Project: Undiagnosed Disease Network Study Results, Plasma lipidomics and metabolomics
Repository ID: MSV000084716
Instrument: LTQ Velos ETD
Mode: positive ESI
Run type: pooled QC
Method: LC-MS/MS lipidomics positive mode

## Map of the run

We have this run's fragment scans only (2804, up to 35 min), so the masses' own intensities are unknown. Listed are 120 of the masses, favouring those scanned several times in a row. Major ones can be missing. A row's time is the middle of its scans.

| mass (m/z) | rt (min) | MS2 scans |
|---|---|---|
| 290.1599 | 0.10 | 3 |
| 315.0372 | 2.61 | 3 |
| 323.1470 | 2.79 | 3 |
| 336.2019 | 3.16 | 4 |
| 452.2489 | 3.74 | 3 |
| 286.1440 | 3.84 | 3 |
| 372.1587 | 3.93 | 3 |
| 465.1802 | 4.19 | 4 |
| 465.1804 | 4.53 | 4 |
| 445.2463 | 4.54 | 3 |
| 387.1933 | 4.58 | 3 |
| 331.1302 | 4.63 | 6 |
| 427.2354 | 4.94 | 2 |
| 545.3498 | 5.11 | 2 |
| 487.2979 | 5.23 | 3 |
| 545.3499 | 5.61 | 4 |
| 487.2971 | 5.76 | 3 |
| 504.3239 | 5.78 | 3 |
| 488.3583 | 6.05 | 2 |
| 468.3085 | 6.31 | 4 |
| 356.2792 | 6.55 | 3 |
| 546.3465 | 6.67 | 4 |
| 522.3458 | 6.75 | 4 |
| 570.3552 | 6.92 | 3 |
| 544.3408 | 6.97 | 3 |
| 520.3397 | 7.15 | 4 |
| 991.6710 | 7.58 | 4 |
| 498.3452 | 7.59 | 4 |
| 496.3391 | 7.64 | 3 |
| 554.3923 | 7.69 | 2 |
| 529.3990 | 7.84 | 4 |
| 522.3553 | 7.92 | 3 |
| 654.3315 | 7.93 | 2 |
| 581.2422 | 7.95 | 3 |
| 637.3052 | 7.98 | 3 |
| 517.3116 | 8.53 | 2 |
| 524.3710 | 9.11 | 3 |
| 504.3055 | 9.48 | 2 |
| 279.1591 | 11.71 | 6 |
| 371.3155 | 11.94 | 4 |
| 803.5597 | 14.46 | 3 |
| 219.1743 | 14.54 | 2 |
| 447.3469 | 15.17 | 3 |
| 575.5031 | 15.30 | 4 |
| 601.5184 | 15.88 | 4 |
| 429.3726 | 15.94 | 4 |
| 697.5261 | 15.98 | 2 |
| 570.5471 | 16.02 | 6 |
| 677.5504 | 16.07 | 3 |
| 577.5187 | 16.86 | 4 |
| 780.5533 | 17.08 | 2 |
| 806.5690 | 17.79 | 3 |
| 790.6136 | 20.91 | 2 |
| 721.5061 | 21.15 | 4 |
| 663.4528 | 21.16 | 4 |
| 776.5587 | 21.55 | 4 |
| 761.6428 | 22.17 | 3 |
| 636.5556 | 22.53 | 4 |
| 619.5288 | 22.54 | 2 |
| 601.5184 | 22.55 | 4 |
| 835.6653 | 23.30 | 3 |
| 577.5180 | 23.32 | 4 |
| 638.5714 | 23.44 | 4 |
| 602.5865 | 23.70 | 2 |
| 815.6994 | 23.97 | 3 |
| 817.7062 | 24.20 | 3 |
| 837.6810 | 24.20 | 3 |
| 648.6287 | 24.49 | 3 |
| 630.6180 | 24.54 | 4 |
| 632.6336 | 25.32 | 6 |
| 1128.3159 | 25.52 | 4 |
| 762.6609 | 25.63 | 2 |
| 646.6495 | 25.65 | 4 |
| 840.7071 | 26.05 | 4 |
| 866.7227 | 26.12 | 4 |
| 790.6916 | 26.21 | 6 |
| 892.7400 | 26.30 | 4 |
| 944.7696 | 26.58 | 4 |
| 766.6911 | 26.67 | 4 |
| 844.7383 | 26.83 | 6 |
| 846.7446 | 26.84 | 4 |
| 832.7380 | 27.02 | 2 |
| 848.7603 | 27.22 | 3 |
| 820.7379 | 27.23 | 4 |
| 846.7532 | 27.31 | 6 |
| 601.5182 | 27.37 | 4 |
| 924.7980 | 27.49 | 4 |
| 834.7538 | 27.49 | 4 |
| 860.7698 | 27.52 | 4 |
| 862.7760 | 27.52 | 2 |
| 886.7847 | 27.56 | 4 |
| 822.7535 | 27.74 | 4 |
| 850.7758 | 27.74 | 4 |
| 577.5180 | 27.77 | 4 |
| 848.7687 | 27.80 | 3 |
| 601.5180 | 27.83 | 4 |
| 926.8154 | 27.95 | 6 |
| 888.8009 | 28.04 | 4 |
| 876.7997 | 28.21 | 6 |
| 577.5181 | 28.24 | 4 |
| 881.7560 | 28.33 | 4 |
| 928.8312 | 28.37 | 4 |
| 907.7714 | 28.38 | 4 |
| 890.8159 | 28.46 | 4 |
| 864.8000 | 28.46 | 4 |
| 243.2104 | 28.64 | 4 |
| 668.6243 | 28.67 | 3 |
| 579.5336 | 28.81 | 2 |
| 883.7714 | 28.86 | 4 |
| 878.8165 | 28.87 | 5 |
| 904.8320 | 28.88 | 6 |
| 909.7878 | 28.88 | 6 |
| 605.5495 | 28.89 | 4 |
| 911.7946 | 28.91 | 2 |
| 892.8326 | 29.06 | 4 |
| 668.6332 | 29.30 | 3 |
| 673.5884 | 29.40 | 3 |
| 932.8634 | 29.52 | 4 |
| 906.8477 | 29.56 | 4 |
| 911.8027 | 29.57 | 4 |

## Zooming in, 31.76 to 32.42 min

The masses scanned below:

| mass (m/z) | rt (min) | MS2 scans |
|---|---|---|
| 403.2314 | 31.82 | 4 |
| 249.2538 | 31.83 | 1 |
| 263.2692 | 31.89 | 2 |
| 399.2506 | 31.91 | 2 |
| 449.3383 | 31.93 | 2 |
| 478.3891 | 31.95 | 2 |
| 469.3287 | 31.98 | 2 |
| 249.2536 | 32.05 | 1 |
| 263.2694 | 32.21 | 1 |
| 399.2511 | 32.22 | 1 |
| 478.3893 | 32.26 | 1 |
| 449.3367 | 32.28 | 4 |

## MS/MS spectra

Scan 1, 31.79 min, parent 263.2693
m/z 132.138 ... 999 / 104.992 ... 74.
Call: Ion formula probably C14H35N2O2+.
Annotated peaks: m/z 132.138 C7H18NO+

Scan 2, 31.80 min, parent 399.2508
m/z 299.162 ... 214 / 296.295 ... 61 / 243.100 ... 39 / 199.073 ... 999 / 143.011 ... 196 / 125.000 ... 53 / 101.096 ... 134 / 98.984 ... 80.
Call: Formula C18H39O7P, ion [M+H]+. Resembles Tri(butoxyethyl)phosphate (CCCCOCCOP(=O)(OCCOCCCC)OCCOCCCC) but not peak for peak; possibly an isomer. Compound class: Organic acids and derivatives / Organic phosphoric acids and derivatives.
Annotated peaks: m/z 299.162 C12H28O6P+ | m/z 243.100 C8H20O6P+ | m/z 199.073 C6H16O5P+ | m/z 143.011 C2H8O5P+ | m/z 125.000 C2H6O4P+ | m/z 101.096 C6H13O+ | m/z 98.984 H4O4P+

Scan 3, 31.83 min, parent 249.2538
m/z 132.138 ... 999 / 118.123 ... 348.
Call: Fragments with one fitting formula: 132.138 C7H18NO+, 118.123 C6H16NO+.

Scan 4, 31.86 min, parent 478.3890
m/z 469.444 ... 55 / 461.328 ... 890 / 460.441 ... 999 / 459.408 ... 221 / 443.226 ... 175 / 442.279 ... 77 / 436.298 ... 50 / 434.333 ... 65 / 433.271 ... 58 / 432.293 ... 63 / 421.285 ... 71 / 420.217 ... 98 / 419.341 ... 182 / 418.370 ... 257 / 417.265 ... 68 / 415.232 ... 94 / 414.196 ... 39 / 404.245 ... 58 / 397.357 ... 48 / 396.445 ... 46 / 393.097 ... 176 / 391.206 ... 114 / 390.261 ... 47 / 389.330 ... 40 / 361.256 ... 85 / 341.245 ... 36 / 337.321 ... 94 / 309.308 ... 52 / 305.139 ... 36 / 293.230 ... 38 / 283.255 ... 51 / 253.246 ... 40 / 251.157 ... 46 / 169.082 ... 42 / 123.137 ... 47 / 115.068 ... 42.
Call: Ion formula probably C29H52NO4+. Much of the strong signal is not assigned to this ion.

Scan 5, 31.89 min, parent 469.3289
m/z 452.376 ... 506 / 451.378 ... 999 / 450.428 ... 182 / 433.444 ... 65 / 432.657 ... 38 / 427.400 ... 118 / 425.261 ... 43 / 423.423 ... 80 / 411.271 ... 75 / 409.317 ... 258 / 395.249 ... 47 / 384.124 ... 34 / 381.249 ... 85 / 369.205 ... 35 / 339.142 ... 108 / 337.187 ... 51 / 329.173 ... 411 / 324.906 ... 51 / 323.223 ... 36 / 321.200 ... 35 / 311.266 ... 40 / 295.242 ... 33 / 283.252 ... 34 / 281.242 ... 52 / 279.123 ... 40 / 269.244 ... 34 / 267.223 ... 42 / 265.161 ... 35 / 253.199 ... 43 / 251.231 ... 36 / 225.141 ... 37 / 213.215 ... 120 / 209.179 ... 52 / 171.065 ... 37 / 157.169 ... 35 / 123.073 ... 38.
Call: Ion formula probably C28H46NaO4+. This ion alone may not settle the call.

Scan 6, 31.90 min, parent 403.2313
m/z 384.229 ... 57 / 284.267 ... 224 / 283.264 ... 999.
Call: Formula candidates: C20H35O8+ 0.11.

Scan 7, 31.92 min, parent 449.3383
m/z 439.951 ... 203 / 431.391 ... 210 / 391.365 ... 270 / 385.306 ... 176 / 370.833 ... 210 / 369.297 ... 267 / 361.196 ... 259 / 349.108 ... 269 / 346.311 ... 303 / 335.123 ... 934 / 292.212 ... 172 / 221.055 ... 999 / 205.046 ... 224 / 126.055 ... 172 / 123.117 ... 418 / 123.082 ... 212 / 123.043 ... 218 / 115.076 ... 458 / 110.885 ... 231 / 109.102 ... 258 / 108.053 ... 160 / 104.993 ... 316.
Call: Fragments with one fitting formula: 126.055 C6H8NO2+, 123.117 C9H15+, 115.076 C6H11O2+, 109.102 C8H13+.

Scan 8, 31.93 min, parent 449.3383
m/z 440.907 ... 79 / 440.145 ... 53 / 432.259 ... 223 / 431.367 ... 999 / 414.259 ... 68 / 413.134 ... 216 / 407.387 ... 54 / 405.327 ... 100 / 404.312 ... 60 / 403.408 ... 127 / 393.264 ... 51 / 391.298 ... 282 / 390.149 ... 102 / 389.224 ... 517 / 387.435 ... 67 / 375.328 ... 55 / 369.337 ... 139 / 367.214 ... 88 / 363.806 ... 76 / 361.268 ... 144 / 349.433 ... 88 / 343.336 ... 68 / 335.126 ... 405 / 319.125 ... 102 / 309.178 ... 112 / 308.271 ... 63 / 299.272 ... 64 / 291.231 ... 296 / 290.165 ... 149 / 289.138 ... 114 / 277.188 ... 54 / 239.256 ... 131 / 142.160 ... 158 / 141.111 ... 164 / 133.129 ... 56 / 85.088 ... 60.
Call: Ion formula probably C26H45N2O4+. This scan alone may not settle the call. Much of the strong signal is not assigned to this ion.

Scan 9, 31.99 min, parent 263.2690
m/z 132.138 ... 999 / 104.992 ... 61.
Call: Ion formula probably C14H35N2O2+.
Annotated peaks: m/z 132.138 C7H18NO+

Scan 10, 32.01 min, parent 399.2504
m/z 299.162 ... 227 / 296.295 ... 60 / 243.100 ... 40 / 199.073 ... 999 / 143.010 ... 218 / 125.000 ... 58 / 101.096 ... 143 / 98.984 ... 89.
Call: Tentative: Tri(butoxyethyl)phosphate (C18H39O7P, [M+H]+), CCCCOCCOP(=O)(OCCOCCCC)OCCOCCCC, or a close isomer. (Organic acids and derivatives > Organic phosphoric acids and derivatives).
Annotated peaks: m/z 299.162 C12H28O6P+ | m/z 243.100 C8H20O6P+ | m/z 199.073 C6H16O5P+ | m/z 143.010 C2H8O5P+ | m/z 125.000 C2H6O4P+ | m/z 101.096 C6H13O+ | m/z 98.984 H4O4P+

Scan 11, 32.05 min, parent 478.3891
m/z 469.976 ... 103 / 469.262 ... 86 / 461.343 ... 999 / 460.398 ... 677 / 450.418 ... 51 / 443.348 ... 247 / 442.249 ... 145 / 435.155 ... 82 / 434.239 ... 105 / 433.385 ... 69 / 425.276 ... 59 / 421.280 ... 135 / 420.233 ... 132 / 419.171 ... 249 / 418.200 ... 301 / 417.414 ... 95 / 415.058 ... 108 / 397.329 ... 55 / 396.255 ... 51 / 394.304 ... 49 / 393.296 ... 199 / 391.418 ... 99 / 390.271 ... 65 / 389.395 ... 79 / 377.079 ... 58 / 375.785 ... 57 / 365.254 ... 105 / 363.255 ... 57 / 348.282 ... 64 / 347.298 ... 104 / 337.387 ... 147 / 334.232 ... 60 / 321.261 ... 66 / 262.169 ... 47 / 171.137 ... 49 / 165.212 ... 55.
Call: Ion formula probably C29H52NO4+. Much of the strong signal is not assigned to this ion.

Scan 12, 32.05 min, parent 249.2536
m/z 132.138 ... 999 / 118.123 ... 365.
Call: Fragments with one fitting formula: 132.138 C7H18NO+, 118.123 C6H16NO+.

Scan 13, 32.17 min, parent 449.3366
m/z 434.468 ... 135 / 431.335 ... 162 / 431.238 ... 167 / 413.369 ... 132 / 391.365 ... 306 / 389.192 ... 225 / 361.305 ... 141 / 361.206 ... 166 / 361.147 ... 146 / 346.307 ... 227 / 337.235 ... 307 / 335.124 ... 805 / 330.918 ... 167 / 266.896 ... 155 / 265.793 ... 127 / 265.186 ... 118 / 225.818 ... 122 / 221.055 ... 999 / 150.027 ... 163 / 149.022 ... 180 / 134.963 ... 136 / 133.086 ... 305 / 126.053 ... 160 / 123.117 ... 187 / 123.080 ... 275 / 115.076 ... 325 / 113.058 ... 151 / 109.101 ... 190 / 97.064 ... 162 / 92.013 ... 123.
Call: Ion formula probably C26H45N2O4+. This scan alone may not settle the call.

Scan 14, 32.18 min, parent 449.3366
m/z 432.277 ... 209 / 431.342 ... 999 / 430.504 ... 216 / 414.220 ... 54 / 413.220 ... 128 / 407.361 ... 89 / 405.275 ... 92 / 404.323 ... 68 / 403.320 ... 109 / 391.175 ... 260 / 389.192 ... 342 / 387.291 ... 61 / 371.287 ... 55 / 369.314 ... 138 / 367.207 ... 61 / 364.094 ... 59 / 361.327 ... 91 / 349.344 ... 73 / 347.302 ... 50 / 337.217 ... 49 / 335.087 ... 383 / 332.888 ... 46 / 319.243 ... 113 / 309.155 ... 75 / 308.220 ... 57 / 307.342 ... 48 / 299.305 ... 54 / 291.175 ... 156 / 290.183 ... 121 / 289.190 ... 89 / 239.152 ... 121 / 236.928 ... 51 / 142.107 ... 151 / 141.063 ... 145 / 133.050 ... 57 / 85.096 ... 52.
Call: Ion formula probably C26H45N2O4+. This scan alone may not settle the call. Much of the strong signal is not assigned to this ion.

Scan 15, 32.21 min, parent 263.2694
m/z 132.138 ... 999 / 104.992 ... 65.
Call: Ion formula probably C14H35N2O2+.
Annotated peaks: m/z 132.138 C7H18NO+

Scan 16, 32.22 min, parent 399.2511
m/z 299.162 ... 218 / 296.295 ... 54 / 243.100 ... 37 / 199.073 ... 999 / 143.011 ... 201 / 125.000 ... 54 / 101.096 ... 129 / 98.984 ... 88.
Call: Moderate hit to Tri(butoxyethyl)phosphate, CCCCOCCOP(=O)(OCCOCCCC)OCCOCCCC; C18H39O7P as [M+H]+. The formula is firmer than the structure.
Annotated peaks: m/z 299.162 C12H28O6P+ | m/z 243.100 C8H20O6P+ | m/z 199.073 C6H16O5P+ | m/z 143.011 C2H8O5P+ | m/z 125.000 C2H6O4P+ | m/z 101.096 C6H13O+ | m/z 98.984 H4O4P+

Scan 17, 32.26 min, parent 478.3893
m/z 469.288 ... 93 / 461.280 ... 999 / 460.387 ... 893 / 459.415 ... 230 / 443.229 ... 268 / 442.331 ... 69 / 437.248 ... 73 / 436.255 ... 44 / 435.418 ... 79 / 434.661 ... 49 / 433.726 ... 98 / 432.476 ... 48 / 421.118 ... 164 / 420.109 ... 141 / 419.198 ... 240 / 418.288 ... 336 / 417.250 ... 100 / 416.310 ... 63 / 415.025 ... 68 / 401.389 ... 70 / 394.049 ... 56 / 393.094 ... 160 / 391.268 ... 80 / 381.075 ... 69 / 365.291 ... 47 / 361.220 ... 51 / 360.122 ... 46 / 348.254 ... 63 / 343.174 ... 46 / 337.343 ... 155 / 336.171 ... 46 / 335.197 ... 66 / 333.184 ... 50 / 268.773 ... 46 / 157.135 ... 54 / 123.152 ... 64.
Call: Ion formula probably C29H52NO4+. Much of the strong signal is not assigned to this ion.

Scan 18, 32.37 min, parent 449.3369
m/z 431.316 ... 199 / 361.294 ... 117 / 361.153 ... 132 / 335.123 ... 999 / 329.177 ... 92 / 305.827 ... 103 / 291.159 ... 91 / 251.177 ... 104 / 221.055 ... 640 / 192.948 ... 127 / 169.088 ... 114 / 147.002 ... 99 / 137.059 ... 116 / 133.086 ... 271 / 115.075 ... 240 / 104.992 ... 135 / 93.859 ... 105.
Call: Ion formula probably C26H45N2O4+. This scan alone may not settle the call.

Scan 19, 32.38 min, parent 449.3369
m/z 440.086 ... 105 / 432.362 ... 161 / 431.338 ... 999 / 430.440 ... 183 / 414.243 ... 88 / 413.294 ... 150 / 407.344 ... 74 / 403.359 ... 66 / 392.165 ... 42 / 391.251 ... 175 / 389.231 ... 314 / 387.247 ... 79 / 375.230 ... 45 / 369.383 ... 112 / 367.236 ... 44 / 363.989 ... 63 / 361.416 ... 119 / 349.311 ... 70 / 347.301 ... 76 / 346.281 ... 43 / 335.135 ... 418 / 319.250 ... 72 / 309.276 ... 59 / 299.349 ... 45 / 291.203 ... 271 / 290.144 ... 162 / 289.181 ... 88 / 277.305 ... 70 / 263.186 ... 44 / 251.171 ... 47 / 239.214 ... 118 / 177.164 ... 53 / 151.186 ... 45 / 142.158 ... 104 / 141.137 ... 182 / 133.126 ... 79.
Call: Ion formula probably C26H45N2O4+. This scan alone may not settle the call. Much of the strong signal is not assigned to this ion.

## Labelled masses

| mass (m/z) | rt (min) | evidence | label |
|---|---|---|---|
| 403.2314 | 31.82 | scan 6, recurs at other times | unassigned (perhaps background, or a peak's tail) |
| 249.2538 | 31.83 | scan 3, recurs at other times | unassigned (perhaps background, or a peak's tail) |
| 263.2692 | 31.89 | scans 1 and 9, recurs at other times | tentatively C14H35N2O2+ (perhaps background, or a peak's tail) |
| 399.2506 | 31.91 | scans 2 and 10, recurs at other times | tentatively Tri(butoxyethyl)phosphate or an isomer, C18H39O7P [M+H]+, usually a lab contaminant (perhaps background, or a peak's tail) |
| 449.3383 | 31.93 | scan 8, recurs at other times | tentatively C26H45N2O4+ (the spectrum may be mixed) (perhaps background, or a peak's tail) |
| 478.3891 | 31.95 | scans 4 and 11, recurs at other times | tentatively C29H52NO4+ (the spectrum may be mixed) (perhaps background, or a peak's tail) |
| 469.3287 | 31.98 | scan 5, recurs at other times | tentatively C28H46NaO4+ (perhaps background, or a peak's tail) |
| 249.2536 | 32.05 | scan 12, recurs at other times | unassigned (perhaps background, or a peak's tail) |
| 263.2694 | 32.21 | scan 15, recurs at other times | tentatively C14H35N2O2+ (perhaps background, or a peak's tail) |
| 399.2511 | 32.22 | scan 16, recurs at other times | tentatively Tri(butoxyethyl)phosphate or an isomer, C18H39O7P [M+H]+, usually a lab contaminant (perhaps background, or a peak's tail) |
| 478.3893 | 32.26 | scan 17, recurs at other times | tentatively C29H52NO4+ (the spectrum may be mixed) (perhaps background, or a peak's tail) |
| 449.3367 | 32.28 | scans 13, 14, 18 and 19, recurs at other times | tentatively C26H45N2O4+ (perhaps background, or a peak's tail) |